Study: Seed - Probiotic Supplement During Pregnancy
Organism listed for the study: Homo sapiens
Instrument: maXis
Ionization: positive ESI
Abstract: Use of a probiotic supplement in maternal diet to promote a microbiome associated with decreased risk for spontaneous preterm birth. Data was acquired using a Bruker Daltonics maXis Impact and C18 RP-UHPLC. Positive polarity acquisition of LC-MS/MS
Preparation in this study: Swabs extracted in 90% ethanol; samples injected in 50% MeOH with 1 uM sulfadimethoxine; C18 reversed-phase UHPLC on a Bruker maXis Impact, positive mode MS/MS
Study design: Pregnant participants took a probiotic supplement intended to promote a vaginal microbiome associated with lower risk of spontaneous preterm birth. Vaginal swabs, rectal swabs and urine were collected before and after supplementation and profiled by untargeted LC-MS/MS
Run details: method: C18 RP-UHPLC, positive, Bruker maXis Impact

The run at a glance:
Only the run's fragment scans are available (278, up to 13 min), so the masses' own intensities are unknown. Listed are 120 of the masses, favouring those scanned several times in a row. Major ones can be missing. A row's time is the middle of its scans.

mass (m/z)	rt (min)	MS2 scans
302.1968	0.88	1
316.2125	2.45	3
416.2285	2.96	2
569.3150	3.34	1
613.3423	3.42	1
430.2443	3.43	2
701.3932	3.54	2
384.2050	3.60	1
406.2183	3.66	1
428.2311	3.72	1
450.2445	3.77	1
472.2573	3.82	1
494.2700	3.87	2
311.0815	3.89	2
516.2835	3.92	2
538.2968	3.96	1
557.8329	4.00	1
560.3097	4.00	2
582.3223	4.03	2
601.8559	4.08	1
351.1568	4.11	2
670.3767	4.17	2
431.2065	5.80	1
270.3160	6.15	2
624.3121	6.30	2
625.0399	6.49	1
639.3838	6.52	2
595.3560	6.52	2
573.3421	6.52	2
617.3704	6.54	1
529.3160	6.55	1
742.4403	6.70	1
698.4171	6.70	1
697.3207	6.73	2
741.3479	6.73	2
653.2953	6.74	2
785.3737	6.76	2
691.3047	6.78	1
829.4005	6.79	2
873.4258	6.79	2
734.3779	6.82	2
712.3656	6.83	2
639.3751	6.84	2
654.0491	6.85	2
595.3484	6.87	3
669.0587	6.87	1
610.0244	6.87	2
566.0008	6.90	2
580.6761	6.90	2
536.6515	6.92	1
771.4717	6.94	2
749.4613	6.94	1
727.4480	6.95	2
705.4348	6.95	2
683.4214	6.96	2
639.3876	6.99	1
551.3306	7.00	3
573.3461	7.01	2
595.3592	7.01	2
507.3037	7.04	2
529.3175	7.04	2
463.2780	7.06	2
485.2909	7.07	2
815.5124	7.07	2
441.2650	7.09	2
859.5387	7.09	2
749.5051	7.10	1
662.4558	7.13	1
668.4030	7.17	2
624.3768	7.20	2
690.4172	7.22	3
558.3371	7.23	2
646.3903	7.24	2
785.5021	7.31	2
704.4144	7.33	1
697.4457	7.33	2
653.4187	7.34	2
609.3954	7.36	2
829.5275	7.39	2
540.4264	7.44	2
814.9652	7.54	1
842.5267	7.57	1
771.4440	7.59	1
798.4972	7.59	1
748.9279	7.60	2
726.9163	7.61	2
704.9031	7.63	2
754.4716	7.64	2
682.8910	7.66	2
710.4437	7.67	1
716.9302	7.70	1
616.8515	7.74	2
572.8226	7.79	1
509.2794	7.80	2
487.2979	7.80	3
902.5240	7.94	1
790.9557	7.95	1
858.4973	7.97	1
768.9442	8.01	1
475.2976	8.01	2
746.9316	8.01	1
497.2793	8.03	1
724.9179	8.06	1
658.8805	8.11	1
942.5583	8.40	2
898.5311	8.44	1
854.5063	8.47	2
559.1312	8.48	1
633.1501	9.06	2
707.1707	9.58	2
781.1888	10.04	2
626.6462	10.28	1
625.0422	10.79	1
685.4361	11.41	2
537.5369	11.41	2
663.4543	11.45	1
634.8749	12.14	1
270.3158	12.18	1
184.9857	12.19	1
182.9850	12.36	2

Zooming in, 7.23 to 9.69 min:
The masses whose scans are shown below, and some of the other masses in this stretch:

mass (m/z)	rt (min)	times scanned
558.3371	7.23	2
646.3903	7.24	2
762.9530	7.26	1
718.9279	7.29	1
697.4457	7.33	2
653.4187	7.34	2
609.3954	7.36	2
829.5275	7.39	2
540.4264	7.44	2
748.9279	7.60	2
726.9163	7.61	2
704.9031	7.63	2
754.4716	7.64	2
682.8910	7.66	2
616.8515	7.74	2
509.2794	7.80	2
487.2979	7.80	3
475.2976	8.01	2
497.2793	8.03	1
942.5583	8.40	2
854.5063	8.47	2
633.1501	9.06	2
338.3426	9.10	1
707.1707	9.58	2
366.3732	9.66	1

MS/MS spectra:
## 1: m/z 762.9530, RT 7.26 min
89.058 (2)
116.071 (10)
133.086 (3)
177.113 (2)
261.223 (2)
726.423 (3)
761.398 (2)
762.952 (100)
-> Small ions: 116.071 C5H10NO2+, 89.058 C4H9O2+. Formula: undetermined. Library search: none.

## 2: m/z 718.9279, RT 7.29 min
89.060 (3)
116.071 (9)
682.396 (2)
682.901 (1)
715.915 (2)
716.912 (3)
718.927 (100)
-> Losses from the precursor: 2 H2O to 682.901. Small ions: 116.071 C5H10NO2+, 89.060 C4H9O2+. Formula: undetermined. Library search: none.

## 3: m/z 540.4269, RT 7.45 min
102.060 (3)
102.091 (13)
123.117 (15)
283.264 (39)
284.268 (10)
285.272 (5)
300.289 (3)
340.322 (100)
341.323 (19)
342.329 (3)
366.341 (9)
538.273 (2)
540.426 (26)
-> C31H58NO6+; most likely C31H57NO6 as [M+H]+. No structure assigned. Estimated probability 0.81. Likely class: Fatty Acyls.
Assigned peaks: 540.426 C31H58NO6+ (precursor); 366.341 C23H44NO2+; 340.322 C21H42NO2+; 283.264 C18H35O2+; 123.117 C9H15+; 102.091 C5H12NO+
Candidates for C31H57NO6 [M+H]+, with the chance of each: 0.23 CCCCCCCCCCCCCCCC(=O)OCCN1C(C)(C)CC(OC(=O)CCC(=O)O)CC1(C)C (in silico); 0.77 none of these

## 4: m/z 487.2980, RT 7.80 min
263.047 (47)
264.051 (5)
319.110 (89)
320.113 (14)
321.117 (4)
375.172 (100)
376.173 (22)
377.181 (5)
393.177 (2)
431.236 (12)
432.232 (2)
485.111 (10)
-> Tentatively CC(C)(C)c1cc2c(c(C(C)(C)C)c1)OP(=O)(O)Oc1c(cc(C(C)(C)C)cc1C(C)(C)C)C2 (C29H43O4P, [M+H]+). Estimated probability 0.58.
Assigned peaks: 431.236 C25H36O4P+; 375.172 C21H28O4P+; 319.110 C17H20O4P+
Candidates for C29H43O4P [M+H]+, with the chance of each: 0.58 CC(C)(C)c1cc2c(c(C(C)(C)C)c1)OP(=O)(O)Oc1c(cc(C(C)(C)C)cc1C(C)(C)C)C2; 0.42 none of these

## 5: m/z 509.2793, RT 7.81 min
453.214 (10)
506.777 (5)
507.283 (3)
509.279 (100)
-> Elutes with scan 4, and the two masses fit one molecule, C29H43O4P, as [M+H]+ there and [M+Na]+ here. Tentatively CC(C)(C)c1cc2c(c(C(C)(C)C)c1)OP(=O)(O)Oc1c(cc(C(C)(C)C)cc1C(C)(C)C)C2 (C29H43O4P, [M+Na]+). This ion alone may not settle the call. Estimated probability 0.53.
Assigned peaks: 509.279 C29H43NaO4P+ (precursor); 453.214 C25H35NaO4P+

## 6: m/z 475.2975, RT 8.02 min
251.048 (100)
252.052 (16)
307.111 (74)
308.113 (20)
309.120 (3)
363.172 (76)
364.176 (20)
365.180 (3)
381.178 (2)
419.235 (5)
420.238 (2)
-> Tentatively bis(2,4-ditert-butylphenyl) hydrogen phosphate, CC(C)(C)c1ccc(OP(=O)(O)Oc2ccc(C(C)(C)C)cc2C(C)(C)C)c(C(C)(C)C)c1 (C28H43O4P, [M+H]+). Estimated probability 0.57. Likely class: Organic phosphoric acids and derivatives.
Assigned peaks: 419.235 C24H36O4P+; 363.172 C20H28O4P+; 307.111 C16H20O4P+
Candidates for C28H43O4P [M+H]+, with the chance of each: 0.57 bis(2,4-ditert-butylphenyl) hydrogen phosphate, CC(C)(C)c1ccc(OP(=O)(O)Oc2ccc(C(C)(C)C)cc2C(C)(C)C)c(C(C)(C)C)c1; 0.43 none of these

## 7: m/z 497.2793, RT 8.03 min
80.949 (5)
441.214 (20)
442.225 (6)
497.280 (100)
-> Comes out with scan 6, and together they fit one molecule, C28H43O4P, as [M+H]+ there and [M+Na]+ here. Tentatively bis(2,4-ditert-butylphenyl) hydrogen phosphate, CC(C)(C)c1ccc(OP(=O)(O)Oc2ccc(C(C)(C)C)cc2C(C)(C)C)c(C(C)(C)C)c1 (C28H43O4P, [M+Na]+). Estimated probability 0.54. Likely class: Organic phosphoric acids and derivatives. This ion alone may not settle the call.
Assigned peaks: 497.280 C28H43NaO4P+ (precursor); 441.214 C24H35NaO4P+

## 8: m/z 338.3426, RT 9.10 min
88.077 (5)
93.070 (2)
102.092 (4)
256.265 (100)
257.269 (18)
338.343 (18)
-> [M+H]+ of C22H43NO; probably N-cyclohexylhexadecanamide, CCCCCCCCCCCCCCCC(=O)NC1CCCCC1 or a near isomer. Estimated probability 0.75. Likely class: Fatty Acyls.
Assigned peaks: 338.343 C22H44NO+ (precursor); 256.265 C16H34NO+; 88.077 C4H10NO+

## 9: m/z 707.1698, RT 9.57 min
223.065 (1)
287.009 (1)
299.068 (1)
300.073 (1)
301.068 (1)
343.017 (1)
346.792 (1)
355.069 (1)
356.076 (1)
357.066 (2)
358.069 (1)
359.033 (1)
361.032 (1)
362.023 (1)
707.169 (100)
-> Likely siloxane background ion. This scan alone may not settle the call. Estimated probability 0.93.

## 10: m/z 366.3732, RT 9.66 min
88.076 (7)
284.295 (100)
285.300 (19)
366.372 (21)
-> [M+H]+ of C24H47NO; probably N-cyclohexyloctadecanamide, CCCCCCCCCCCCCCCCCC(=O)NC1CCCCC1 or a near isomer. Estimated probability 0.78. Likely class: Fatty Acyls.
Assigned peaks: 366.372 C24H48NO+ (precursor); 284.295 C18H38NO+; 88.076 C4H10NO+

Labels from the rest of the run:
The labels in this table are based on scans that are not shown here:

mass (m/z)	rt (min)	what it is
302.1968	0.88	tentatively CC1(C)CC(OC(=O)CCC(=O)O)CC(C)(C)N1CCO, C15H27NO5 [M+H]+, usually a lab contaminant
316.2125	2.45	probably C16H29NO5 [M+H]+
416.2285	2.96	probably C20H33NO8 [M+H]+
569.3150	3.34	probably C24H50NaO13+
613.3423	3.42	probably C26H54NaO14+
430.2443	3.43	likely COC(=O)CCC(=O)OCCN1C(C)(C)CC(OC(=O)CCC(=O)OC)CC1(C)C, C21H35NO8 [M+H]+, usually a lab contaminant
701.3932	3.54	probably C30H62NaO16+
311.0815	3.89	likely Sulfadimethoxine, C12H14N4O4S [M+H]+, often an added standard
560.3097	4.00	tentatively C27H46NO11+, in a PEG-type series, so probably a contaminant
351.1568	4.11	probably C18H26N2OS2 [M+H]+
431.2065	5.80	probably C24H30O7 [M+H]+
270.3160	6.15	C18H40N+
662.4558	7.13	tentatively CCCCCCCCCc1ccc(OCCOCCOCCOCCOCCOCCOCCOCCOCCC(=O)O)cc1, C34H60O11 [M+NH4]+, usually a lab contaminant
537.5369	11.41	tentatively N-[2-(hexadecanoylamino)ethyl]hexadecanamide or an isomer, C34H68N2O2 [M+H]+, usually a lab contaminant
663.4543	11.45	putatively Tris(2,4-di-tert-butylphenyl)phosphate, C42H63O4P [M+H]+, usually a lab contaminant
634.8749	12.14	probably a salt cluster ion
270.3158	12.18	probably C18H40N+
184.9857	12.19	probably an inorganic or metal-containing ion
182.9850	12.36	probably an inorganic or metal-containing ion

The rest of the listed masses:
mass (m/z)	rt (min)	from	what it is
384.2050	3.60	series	likely a PEG-type polymer or detergent, one of a series 44.026 Da apart in neutral mass
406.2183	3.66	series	likely a PEG-type polymer or detergent, one of a series 44.026 Da apart in neutral mass
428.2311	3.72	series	likely a PEG-type polymer or detergent, one of a series 44.026 Da apart in neutral mass
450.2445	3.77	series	likely a PEG-type polymer or detergent, one of a series 44.026 Da apart in neutral mass
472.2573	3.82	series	likely a PEG-type polymer or detergent, one of a series 44.026 Da apart in neutral mass
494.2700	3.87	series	likely a PEG-type polymer or detergent, one of a series 44.026 Da apart in neutral mass
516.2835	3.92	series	likely a PEG-type polymer or detergent, one of a series 44.026 Da apart in neutral mass
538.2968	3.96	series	likely a PEG-type polymer or detergent, one of a series 44.026 Da apart in neutral mass
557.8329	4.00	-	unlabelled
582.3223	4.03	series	likely a PEG-type polymer or detergent, one of a series 44.026 Da apart in neutral mass
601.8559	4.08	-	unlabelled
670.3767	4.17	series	likely a PEG-type polymer or detergent, one of a series 44.026 Da apart in neutral mass
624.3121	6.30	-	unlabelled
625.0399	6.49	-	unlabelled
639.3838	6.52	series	likely a PEG-type polymer or detergent, one of a series 44.026 Da apart in neutral mass
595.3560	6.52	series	likely a PEG-type polymer or detergent, one of a series 44.026 Da apart in neutral mass
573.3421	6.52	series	likely a PEG-type polymer or detergent, one of a series 44.026 Da apart in neutral mass
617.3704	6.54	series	likely a PEG-type polymer or detergent, one of a series 44.026 Da apart in neutral mass
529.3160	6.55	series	likely a PEG-type polymer or detergent, one of a series 44.026 Da apart in neutral mass
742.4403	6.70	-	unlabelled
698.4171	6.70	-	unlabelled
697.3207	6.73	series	likely a PEG-type polymer or detergent, one of a series 44.026 Da apart in neutral mass
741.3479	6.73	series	likely a PEG-type polymer or detergent, one of a series 44.026 Da apart in neutral mass
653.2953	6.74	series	likely a PEG-type polymer or detergent, one of a series 44.026 Da apart in neutral mass
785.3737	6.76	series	likely a PEG-type polymer or detergent, one of a series 44.026 Da apart in neutral mass
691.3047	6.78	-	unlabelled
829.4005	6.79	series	likely a PEG-type polymer or detergent, one of a series 44.026 Da apart in neutral mass
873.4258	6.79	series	likely a PEG-type polymer or detergent, one of a series 44.026 Da apart in neutral mass
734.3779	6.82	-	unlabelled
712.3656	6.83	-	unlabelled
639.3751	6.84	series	likely a PEG-type polymer or detergent, one of a series 44.026 Da apart in neutral mass
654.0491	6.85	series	likely a PEG-type polymer or detergent, one of a series 44.026 Da apart in neutral mass
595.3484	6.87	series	likely a PEG-type polymer or detergent, one of a series 44.026 Da apart in neutral mass
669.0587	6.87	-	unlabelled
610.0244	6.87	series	likely a PEG-type polymer or detergent, one of a series 44.026 Da apart in neutral mass
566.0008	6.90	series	likely a PEG-type polymer or detergent, one of a series 44.026 Da apart in neutral mass
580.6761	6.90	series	likely a PEG-type polymer or detergent, one of a series 44.026 Da apart in neutral mass
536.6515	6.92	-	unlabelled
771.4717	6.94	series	likely a PEG-type polymer or detergent, one of a series 44.026 Da apart in neutral mass
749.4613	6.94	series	likely a PEG-type polymer or detergent, one of a series 44.026 Da apart in neutral mass
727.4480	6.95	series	likely a PEG-type polymer or detergent, one of a series 44.026 Da apart in neutral mass
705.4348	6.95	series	likely a PEG-type polymer or detergent, one of a series 44.026 Da apart in neutral mass
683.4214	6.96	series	likely a PEG-type polymer or detergent, one of a series 44.026 Da apart in neutral mass
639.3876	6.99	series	likely a PEG-type polymer or detergent, one of a series 44.026 Da apart in neutral mass
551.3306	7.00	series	likely a PEG-type polymer or detergent, one of a series 44.026 Da apart in neutral mass
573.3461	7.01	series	likely a PEG-type polymer or detergent, one of a series 44.026 Da apart in neutral mass
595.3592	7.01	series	likely a PEG-type polymer or detergent, one of a series 44.026 Da apart in neutral mass
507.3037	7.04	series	likely a PEG-type polymer or detergent, one of a series 44.026 Da apart in neutral mass
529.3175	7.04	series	likely a PEG-type polymer or detergent, one of a series 44.026 Da apart in neutral mass
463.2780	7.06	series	likely a PEG-type polymer or detergent, one of a series 44.026 Da apart in neutral mass
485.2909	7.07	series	likely a PEG-type polymer or detergent, one of a series 44.026 Da apart in neutral mass
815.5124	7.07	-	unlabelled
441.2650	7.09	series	likely a PEG-type polymer or detergent, one of a series 44.026 Da apart in neutral mass
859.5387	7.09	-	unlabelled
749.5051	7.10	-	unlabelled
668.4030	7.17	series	likely a PEG-type polymer or detergent, one of a series 44.026 Da apart in neutral mass
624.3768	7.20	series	likely a PEG-type polymer or detergent, one of a series 44.026 Da apart in neutral mass
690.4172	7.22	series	likely a PEG-type polymer or detergent, one of a series 44.026 Da apart in neutral mass
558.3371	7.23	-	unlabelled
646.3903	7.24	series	likely a PEG-type polymer or detergent, one of a series 44.026 Da apart in neutral mass
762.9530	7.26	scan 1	unlabelled
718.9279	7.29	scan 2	unlabelled
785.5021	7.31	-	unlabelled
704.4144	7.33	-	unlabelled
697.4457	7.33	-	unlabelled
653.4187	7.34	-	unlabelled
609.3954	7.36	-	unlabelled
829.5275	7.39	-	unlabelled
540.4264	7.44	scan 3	probably C31H57NO6 [M+H]+
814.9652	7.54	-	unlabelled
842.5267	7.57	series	likely a PEG-type polymer or detergent, one of a series 44.026 Da apart in neutral mass
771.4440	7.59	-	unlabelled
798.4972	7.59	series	likely a PEG-type polymer or detergent, one of a series 44.026 Da apart in neutral mass
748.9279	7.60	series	likely a PEG-type polymer or detergent, one of a series 44.026 Da apart in neutral mass
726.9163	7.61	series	likely a PEG-type polymer or detergent, one of a series 44.026 Da apart in neutral mass
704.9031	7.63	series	likely a PEG-type polymer or detergent, one of a series 44.026 Da apart in neutral mass
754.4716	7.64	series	likely a PEG-type polymer or detergent, one of a series 44.026 Da apart in neutral mass
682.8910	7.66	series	likely a PEG-type polymer or detergent, one of a series 44.026 Da apart in neutral mass
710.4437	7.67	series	likely a PEG-type polymer or detergent, one of a series 44.026 Da apart in neutral mass
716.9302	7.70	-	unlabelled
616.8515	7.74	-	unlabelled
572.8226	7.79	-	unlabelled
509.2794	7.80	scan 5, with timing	probably [M+Na]+ of the molecule that gives 487.2979 (C29H43O4P), usually a lab contaminant
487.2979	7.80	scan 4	tentatively CC(C)(C)c1cc2c(c(C(C)(C)C)c1)OP(=O)(O)Oc1c(cc(C(C)(C)C)cc1C(C)(C)C)C2, C29H43O4P [M+H]+, usually a lab contaminant
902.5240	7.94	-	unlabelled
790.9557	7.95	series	likely a PEG-type polymer or detergent, one of a series 44.026 Da apart in neutral mass
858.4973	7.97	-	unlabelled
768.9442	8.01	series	likely a PEG-type polymer or detergent, one of a series 44.026 Da apart in neutral mass
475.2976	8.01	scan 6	tentatively bis(2,4-ditert-butylphenyl) hydrogen phosphate, C28H43O4P [M+H]+, usually a lab contaminant
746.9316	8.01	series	likely a PEG-type polymer or detergent, one of a series 44.026 Da apart in neutral mass
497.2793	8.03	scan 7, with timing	probably [M+Na]+ of the molecule that gives 475.2976 (C28H43O4P), usually a lab contaminant
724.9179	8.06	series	likely a PEG-type polymer or detergent, one of a series 44.026 Da apart in neutral mass
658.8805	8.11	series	likely a PEG-type polymer or detergent, one of a series 44.026 Da apart in neutral mass
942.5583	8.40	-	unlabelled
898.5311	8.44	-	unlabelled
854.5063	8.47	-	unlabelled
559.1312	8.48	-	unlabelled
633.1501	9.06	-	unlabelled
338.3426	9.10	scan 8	likely N-cyclohexylhexadecanamide or an isomer, C22H43NO [M+H]+, usually a lab contaminant
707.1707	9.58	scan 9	probably a siloxane background ion
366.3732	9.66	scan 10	likely N-cyclohexyloctadecanamide or an isomer, C24H47NO [M+H]+, usually a lab contaminant
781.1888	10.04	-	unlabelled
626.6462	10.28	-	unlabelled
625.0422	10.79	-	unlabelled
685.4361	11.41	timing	probably [M+Na]+ of the molecule that gives 663.4543 (putatively Tris(2,4-di-tert-butylphenyl)phosphate), usually a lab contaminant

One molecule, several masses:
- At 7.80 min, 2 masses probably come from one molecule, tentatively CC(C)(C)c1cc2c(c(C(C)(C)C)c1)OP(=O)(O)Oc1c(cc(C(C)(C)C)cc1C(C)(C)C)C2 (C29H43O4P), usually a lab contaminant: 487.2979 [M+H]+ and 509.2794 [M+Na]+.
- At 8.01 min, 2 masses probably come from one molecule, tentatively bis(2,4-ditert-butylphenyl) hydrogen phosphate (C28H43O4P), usually a lab contaminant: 475.2976 [M+H]+ and 497.2793 [M+Na]+.
- At 11.45 min, 2 masses probably come from one molecule, putatively Tris(2,4-di-tert-butylphenyl)phosphate (C42H63O4P), usually a lab contaminant: 663.4543 [M+H]+ and 685.4361 [M+Na]+.